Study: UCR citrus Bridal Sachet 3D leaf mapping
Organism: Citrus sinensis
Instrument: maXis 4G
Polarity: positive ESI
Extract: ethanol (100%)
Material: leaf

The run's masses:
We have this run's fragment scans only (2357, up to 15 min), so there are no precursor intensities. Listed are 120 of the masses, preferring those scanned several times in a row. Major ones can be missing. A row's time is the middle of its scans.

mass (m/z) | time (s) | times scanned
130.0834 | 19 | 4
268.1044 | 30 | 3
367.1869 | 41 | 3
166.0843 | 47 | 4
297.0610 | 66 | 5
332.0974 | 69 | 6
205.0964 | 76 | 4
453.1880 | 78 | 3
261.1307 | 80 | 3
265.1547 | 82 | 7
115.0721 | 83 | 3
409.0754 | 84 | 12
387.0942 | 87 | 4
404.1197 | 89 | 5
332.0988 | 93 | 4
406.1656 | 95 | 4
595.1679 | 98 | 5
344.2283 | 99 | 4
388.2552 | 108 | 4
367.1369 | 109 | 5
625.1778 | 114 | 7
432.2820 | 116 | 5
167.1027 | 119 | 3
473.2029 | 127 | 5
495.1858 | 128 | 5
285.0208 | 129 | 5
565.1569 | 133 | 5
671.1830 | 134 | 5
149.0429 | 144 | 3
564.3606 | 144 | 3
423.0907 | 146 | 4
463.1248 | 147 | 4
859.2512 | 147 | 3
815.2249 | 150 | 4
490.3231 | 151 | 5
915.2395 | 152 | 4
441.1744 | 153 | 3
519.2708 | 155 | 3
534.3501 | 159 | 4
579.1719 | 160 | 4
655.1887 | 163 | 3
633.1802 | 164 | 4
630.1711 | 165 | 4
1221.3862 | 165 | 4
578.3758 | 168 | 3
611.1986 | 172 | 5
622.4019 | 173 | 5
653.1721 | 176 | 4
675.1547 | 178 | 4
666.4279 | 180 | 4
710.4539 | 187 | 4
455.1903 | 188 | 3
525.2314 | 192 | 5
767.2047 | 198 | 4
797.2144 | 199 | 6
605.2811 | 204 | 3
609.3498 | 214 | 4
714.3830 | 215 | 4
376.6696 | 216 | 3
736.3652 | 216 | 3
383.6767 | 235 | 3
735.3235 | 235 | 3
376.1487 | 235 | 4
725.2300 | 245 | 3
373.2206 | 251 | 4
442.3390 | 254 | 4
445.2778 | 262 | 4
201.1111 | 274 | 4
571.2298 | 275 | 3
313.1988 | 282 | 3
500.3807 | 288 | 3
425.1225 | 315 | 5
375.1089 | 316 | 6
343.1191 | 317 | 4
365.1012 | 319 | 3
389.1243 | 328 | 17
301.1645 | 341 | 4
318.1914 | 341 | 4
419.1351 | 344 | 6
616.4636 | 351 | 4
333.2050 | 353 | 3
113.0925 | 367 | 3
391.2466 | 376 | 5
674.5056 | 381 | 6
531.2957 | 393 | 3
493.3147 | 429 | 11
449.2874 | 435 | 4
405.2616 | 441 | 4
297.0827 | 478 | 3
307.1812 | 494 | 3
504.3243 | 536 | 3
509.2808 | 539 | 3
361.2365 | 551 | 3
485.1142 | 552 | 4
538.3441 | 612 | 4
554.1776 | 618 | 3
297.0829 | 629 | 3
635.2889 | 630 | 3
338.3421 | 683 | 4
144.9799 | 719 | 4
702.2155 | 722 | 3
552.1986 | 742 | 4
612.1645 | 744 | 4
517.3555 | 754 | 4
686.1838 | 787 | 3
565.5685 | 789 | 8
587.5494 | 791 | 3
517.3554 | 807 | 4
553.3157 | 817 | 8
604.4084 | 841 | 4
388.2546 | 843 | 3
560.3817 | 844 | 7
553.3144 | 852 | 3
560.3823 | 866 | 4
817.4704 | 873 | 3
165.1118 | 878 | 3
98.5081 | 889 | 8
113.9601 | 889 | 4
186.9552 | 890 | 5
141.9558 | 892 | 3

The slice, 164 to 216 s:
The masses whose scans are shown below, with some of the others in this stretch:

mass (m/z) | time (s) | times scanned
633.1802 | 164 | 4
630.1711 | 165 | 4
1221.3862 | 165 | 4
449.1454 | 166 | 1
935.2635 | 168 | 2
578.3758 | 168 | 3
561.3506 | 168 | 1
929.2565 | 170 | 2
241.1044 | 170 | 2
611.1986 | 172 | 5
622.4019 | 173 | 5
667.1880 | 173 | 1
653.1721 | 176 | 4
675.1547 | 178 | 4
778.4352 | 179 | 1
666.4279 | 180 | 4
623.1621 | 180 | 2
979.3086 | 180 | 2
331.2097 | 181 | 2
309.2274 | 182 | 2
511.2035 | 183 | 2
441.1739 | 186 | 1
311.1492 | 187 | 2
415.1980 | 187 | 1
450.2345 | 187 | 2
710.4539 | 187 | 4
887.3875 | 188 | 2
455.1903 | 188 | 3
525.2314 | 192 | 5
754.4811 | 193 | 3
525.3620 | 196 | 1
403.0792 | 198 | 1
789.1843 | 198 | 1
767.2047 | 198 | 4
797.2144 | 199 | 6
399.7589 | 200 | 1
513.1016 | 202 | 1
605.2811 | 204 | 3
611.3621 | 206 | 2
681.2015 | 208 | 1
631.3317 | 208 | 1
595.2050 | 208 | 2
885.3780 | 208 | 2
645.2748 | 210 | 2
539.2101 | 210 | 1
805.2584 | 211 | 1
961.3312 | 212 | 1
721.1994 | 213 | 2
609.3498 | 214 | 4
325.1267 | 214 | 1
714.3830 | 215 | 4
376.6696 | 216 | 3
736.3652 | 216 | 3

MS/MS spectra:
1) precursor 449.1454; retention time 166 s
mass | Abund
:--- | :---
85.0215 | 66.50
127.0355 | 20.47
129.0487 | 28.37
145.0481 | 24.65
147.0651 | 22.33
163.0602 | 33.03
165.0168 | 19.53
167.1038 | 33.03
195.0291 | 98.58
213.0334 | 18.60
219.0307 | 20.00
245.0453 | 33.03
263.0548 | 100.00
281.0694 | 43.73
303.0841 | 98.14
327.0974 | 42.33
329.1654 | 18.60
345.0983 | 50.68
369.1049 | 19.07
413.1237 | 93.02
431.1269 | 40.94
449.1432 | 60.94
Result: Precursor loses 2 H2O to 413.1237, C6H10O4 to 303.0841.

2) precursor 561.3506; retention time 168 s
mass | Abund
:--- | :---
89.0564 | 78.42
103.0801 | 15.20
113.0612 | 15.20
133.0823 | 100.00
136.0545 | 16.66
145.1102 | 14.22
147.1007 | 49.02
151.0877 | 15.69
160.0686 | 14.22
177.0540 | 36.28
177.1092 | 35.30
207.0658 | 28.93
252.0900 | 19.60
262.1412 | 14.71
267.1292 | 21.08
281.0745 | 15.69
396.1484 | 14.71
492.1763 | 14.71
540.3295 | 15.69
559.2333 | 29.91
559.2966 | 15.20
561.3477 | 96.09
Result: Ion formula probably C25H53O13+. This scan alone may not settle the call. Some main peaks are unassigned, so the spectrum may be mixed.

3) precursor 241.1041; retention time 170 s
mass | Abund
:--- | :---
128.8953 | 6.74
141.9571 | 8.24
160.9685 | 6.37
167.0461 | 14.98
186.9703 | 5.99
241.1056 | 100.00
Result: Composition C10H18NaO5+; not identified further. This ion alone may not settle the call.

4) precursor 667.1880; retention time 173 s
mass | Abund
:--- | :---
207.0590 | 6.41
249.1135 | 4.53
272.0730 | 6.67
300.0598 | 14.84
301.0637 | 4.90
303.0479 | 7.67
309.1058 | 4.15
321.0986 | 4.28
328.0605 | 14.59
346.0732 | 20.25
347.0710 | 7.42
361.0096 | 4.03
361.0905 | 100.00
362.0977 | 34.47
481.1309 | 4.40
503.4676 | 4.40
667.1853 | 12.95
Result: Ion C30H35O17+, likely [M+H]+ of C30H34O17; structure open. Confidence 0.80.
Peak assignments:
  667.1853 C30H35O17+ (precursor)
  481.1309 C22H25O12+
  361.0905 C18H17O8+
  303.0479 C15H11O7+
  249.1135 C14H17O4+

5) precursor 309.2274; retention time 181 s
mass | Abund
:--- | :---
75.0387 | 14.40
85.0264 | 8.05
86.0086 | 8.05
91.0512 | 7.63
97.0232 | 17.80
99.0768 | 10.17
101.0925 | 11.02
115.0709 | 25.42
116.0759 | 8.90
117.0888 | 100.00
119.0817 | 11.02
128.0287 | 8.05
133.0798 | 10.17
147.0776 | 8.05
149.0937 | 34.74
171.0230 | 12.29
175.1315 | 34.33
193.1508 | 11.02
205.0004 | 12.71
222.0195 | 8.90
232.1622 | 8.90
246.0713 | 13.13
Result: Ion formula probably C15H33O6+. This scan alone may not settle the call. Some main peaks are unassigned, so the spectrum may be mixed.

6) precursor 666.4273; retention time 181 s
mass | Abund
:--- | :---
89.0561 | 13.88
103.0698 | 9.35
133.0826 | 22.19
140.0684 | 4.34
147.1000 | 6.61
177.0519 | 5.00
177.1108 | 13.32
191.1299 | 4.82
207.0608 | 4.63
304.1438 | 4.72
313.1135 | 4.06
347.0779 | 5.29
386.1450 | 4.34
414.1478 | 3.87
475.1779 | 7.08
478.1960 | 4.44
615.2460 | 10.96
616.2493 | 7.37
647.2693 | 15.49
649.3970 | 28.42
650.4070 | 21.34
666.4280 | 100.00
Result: Ion formula probably C29H64NO15+. This scan alone may not settle the call.

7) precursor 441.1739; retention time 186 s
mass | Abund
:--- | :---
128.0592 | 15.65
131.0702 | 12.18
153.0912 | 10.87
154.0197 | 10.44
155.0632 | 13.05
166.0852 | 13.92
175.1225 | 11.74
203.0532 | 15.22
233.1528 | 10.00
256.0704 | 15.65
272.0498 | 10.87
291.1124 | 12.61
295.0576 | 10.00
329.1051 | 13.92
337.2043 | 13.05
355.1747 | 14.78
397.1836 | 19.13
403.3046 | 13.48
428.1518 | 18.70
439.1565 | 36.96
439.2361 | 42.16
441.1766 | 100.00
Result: Precursor loses CO2 to 397.1836, C3H2O3 to 355.1747.

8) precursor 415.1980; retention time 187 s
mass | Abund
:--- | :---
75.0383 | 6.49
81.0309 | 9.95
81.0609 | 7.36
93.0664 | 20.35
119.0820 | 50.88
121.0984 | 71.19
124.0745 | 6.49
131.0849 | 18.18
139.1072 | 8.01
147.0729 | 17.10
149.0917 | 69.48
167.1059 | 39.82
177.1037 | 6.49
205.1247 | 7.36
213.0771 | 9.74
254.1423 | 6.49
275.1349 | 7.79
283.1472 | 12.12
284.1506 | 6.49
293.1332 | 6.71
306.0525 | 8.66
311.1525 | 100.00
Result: Composition C20H31O9+; not identified further. This scan alone may not settle the call. Some main peaks are unassigned, so the spectrum may be mixed.

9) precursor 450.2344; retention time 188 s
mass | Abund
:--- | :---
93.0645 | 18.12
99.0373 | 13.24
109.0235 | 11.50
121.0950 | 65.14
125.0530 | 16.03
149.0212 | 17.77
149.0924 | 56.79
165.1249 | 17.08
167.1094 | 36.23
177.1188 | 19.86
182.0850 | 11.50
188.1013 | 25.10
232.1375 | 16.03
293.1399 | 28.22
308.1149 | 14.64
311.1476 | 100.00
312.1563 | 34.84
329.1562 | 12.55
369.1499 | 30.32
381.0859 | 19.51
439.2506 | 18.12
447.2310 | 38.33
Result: Composition C20H36NO10+; not identified further. This scan alone may not settle the call. Some main peaks are unassigned, so the spectrum may be mixed.

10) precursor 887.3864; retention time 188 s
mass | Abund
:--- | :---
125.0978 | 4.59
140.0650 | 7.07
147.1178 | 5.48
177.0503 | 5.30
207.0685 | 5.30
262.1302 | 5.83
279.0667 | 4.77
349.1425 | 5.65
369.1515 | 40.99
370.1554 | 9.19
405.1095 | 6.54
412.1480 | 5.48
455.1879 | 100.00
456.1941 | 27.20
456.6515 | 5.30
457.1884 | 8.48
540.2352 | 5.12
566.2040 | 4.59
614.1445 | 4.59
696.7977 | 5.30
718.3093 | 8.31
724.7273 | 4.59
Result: Ion C40H64NaO20+, likely [2M+Na]+ of C20H32O10; structure open. This ion alone may not settle the call. Confidence 0.84.
Peak assignments:
  177.0503 C8H10NaO3+
  147.1178 C11H15+

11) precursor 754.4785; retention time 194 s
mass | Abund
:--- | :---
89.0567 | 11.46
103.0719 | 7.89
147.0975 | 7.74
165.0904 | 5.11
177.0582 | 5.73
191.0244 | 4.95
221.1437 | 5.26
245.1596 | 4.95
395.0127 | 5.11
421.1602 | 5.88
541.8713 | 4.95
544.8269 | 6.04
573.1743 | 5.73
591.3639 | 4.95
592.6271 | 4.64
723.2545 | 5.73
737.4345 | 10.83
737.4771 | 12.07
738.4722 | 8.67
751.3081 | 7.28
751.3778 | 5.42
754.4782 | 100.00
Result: Ion formula probably C33H72NO17+. This scan alone may not settle the call.

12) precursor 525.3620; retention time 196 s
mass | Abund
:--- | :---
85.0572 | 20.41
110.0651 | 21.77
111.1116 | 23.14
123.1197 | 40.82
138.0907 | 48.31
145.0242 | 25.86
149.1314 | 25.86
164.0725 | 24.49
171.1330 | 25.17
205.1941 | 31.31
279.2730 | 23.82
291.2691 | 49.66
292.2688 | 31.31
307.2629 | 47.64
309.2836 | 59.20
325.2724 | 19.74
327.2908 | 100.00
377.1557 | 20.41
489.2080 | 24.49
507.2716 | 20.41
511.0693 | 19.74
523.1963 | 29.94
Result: Ion formula probably C26H53O10+. This scan alone may not settle the call. Some main peaks are unassigned, so the spectrum may be mixed.

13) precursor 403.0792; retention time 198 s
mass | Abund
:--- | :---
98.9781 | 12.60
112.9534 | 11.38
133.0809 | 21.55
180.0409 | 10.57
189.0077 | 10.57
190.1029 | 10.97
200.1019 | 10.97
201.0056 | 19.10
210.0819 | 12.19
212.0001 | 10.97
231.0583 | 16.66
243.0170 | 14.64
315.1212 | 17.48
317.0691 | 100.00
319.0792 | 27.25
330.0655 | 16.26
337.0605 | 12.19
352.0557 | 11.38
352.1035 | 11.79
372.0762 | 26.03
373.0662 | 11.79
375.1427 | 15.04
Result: Precursor loses CH2O to 373.0662.

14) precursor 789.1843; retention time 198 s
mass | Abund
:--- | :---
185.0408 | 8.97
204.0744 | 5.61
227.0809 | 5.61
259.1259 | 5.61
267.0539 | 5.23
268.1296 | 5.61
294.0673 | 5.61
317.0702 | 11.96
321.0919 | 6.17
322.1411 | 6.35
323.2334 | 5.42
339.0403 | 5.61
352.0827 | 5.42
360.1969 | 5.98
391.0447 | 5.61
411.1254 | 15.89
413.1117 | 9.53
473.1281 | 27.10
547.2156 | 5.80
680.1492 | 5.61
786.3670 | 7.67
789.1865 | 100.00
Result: Ion formula probably C34H38NaO20+. Confidence 0.59.
Peak assignments:
  789.1865 C34H38NaO20+ (precursor)
  317.0702 C9H17O12+
  185.0408 C6H10NaO5+

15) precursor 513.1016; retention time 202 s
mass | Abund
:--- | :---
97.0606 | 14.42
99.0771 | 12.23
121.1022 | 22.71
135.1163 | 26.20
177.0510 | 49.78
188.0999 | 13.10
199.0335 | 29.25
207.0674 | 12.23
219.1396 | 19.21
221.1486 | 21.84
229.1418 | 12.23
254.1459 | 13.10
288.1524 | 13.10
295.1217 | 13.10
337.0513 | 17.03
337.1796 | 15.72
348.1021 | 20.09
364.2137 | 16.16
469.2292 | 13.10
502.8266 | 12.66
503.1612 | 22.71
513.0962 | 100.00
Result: Ion formula probably C23H22NaO12+. This scan alone may not settle the call.

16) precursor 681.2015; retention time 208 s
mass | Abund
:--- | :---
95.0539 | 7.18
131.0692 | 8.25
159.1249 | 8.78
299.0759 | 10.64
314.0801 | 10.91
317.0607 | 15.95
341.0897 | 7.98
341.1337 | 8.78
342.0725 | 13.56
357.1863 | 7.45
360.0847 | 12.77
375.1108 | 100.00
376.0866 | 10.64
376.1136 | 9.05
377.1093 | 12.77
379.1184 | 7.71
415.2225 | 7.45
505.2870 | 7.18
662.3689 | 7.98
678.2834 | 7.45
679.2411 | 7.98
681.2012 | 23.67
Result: Ion formula probably C31H37O17+. Confidence 0.80.
Peak assignments:
  681.2012 C31H37O17+ (precursor)
  377.1093 C15H21O11+
  375.1108 C12H23O13+
  299.0759 C13H15O8+
  131.0692 C6H11O3+

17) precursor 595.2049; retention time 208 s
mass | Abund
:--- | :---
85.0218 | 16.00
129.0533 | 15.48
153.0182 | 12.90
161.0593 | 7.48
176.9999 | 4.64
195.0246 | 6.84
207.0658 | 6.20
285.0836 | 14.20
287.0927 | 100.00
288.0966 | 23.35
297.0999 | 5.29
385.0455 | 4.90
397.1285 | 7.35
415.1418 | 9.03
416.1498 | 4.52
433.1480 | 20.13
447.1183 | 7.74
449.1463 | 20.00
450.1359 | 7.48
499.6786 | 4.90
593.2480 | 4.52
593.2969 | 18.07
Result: Ion C28H35O14+, likely [M+H]+ of C28H34O14; structure open. Confidence 0.71. Class: Flavonoids.
Peak assignments:
  449.1463 C22H25O10+
  433.1480 C22H25O9+
  415.1418 C15H27O13+
  397.1285 C22H21O7+
  287.0927 C16H15O5+
  207.0658 C11H11O4+
  161.0593 C10H9O2+
  153.0182 C7H5O4+
  129.0533 C6H9O3+

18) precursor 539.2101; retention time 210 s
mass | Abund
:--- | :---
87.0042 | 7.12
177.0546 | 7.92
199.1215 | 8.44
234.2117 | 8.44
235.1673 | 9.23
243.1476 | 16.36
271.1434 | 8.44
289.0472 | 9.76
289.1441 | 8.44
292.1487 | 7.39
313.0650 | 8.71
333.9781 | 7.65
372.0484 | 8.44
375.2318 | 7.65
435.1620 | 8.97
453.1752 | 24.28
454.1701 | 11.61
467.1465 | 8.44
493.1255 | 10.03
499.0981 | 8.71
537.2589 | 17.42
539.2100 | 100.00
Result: No annotation.

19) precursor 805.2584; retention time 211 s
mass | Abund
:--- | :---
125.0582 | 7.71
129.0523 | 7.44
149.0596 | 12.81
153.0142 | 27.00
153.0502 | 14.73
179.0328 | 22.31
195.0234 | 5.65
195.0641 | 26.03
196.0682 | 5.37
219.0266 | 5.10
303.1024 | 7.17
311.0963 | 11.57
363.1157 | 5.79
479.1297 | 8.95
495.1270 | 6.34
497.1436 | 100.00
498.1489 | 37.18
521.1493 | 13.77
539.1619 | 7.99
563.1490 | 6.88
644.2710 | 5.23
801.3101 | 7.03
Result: Ion formula probably C38H45O19+. Confidence 0.51.
Peak assignments:
  563.1490 C30H27O11+
  539.1619 C21H31O16+
  521.1493 C21H29O15+
  495.1270 C26H23O10+
  479.1297 C26H23O9+
  363.1157 C29H15+
  311.0963 C11H19O10+
  303.1024 C20H15O3+
  219.0266 C11H7O5+
  195.0641 C10H11O4+
  179.0328 C9H7O4+
  149.0596 C9H9O2+
  125.0582 C7H9O2+

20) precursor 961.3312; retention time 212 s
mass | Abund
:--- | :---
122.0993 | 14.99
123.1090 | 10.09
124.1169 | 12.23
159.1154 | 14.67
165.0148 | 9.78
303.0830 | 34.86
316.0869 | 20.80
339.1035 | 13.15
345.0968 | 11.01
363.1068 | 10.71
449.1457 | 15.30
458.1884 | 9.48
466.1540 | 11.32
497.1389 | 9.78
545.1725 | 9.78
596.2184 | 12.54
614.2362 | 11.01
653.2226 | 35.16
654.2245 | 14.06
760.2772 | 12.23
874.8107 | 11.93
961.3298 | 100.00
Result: Ion C44H58NaO22+, likely [M+Na]+ of C44H58O22; structure open. This ion alone may not settle the call. Confidence 0.71.
Peak assignments:
  961.3298 C44H58NaO22+ (precursor)
  345.0968 C18H17O7+
  165.0148 C6H6NaO4+
  159.1154 C12H15+

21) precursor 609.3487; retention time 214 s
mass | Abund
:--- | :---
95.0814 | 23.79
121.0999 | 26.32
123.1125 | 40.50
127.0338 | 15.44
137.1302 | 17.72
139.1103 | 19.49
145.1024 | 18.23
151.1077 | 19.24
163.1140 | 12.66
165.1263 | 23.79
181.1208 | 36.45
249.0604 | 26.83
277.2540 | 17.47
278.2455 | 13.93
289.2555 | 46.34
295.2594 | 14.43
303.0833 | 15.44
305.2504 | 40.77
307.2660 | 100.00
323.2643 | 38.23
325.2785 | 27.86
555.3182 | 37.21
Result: Precursor loses 3 H2O to 555.3182.

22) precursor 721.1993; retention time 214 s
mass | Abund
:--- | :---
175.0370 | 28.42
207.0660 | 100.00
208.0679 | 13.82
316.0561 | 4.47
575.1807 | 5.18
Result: Ion formula probably C33H37O18+. Confidence 0.67.
Peak assignments:
  207.0660 C11H11O4+
  175.0370 C10H7O3+

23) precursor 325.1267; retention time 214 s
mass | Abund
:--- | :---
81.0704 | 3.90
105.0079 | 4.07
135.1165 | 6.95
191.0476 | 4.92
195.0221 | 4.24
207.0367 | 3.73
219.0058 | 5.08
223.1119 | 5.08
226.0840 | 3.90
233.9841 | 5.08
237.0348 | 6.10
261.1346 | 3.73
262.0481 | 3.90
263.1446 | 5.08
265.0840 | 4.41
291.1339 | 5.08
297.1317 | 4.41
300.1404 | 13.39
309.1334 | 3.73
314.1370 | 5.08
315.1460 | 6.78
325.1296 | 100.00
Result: Precursor loses CO to 297.1317. Low-mass fragments fit 135.1165 C10H15+, 81.0704 C6H9+.

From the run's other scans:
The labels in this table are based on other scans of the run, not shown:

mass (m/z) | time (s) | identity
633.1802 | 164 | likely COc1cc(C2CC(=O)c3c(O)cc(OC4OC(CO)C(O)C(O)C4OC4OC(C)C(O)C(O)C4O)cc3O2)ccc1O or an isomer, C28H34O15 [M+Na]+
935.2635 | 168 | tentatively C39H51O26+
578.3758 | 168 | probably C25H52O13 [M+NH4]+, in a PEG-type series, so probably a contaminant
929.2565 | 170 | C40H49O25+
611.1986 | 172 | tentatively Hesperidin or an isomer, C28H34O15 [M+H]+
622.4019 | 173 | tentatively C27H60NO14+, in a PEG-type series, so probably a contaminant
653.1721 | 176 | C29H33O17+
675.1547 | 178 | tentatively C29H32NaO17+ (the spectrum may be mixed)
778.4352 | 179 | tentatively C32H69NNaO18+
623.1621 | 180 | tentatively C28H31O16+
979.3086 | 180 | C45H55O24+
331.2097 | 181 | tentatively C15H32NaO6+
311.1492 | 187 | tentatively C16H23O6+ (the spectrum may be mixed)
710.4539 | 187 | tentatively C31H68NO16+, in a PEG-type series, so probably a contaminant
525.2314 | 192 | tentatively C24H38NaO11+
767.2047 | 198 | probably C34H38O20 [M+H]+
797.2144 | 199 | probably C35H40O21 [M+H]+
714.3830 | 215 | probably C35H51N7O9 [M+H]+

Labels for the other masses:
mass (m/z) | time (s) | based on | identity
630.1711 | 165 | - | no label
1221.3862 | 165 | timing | probably [2M+H]+ of the molecule that gives 633.1802 (C28H34O15)
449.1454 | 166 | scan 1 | no label
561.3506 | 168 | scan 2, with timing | probably [M+H]+ of the molecule that gives 578.3758 (C25H52O13), in a PEG-type series, so probably a contaminant
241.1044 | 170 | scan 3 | probably C10H18NaO5+
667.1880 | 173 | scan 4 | probably C30H34O17 [M+H]+
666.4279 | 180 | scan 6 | tentatively C29H64NO15+, in a PEG-type series, so probably a contaminant
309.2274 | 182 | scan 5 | tentatively C15H33O6+ (the spectrum may be mixed)
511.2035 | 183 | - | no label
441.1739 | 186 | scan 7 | no label
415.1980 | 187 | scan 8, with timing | probably [M+H-H2O]+ of the molecule that gives 887.3875 (C20H32O10)
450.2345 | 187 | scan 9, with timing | probably [M+NH4]+ of the molecule that gives 887.3875 (C20H32O10)
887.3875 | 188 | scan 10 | probably C20H32O10 [2M+Na]+
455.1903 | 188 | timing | probably [M+Na]+ of the molecule that gives 887.3875 (C20H32O10)
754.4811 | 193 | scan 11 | tentatively C33H72NO17+, in a PEG-type series, so probably a contaminant
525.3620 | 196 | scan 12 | tentatively C26H53O10+ (the spectrum may be mixed)
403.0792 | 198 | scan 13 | no label
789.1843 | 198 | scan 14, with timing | probably [M+Na]+ of the molecule that gives 767.2047 (C34H38O20)
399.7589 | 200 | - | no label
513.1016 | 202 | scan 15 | tentatively C23H22NaO12+
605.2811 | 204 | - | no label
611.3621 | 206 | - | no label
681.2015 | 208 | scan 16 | tentatively C31H37O17+
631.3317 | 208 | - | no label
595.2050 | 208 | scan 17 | probably C28H34O14 [M+H]+
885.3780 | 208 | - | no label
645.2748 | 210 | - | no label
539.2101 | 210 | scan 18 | no label
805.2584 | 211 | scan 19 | tentatively C38H45O19+
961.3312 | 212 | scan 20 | probably C44H58O22 [M+Na]+
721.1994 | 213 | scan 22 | tentatively C33H37O18+
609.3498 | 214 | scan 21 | no label
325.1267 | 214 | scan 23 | no label
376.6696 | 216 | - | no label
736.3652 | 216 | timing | probably [M+Na]+ of the molecule that gives 714.3830 (C35H51N7O9)

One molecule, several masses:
- At 164 s, 2 masses probably come from one molecule, likely COc1cc(C2CC(=O)c3c(O)cc(OC4OC(CO)C(O)C(O)C4OC4OC(C)C(O)C(O)C4O)cc3O2)ccc1O or an isomer (C28H34O15): 633.1802 [M+Na]+ and 1221.3862 [2M+H]+.
- At 168 s, 2 masses probably come from one molecule, C25H52O13, in a PEG-type series, so probably a contaminant: 578.3758 [M+NH4]+ and 561.3506 [M+H]+.
- At 188 s, 4 masses probably come from one molecule, C20H32O10: 887.3875 [2M+Na]+, 455.1903 [M+Na]+, 450.2345 [M+NH4]+ and 415.1980 [M+H-H2O]+.
- At 198 s, 2 masses probably come from one molecule, C34H38O20: 767.2047 [M+H]+ and 789.1843 [M+Na]+.
- At 215 s, 2 masses probably come from one molecule, C35H51N7O9: 714.3830 [M+H]+ and 736.3652 [M+Na]+.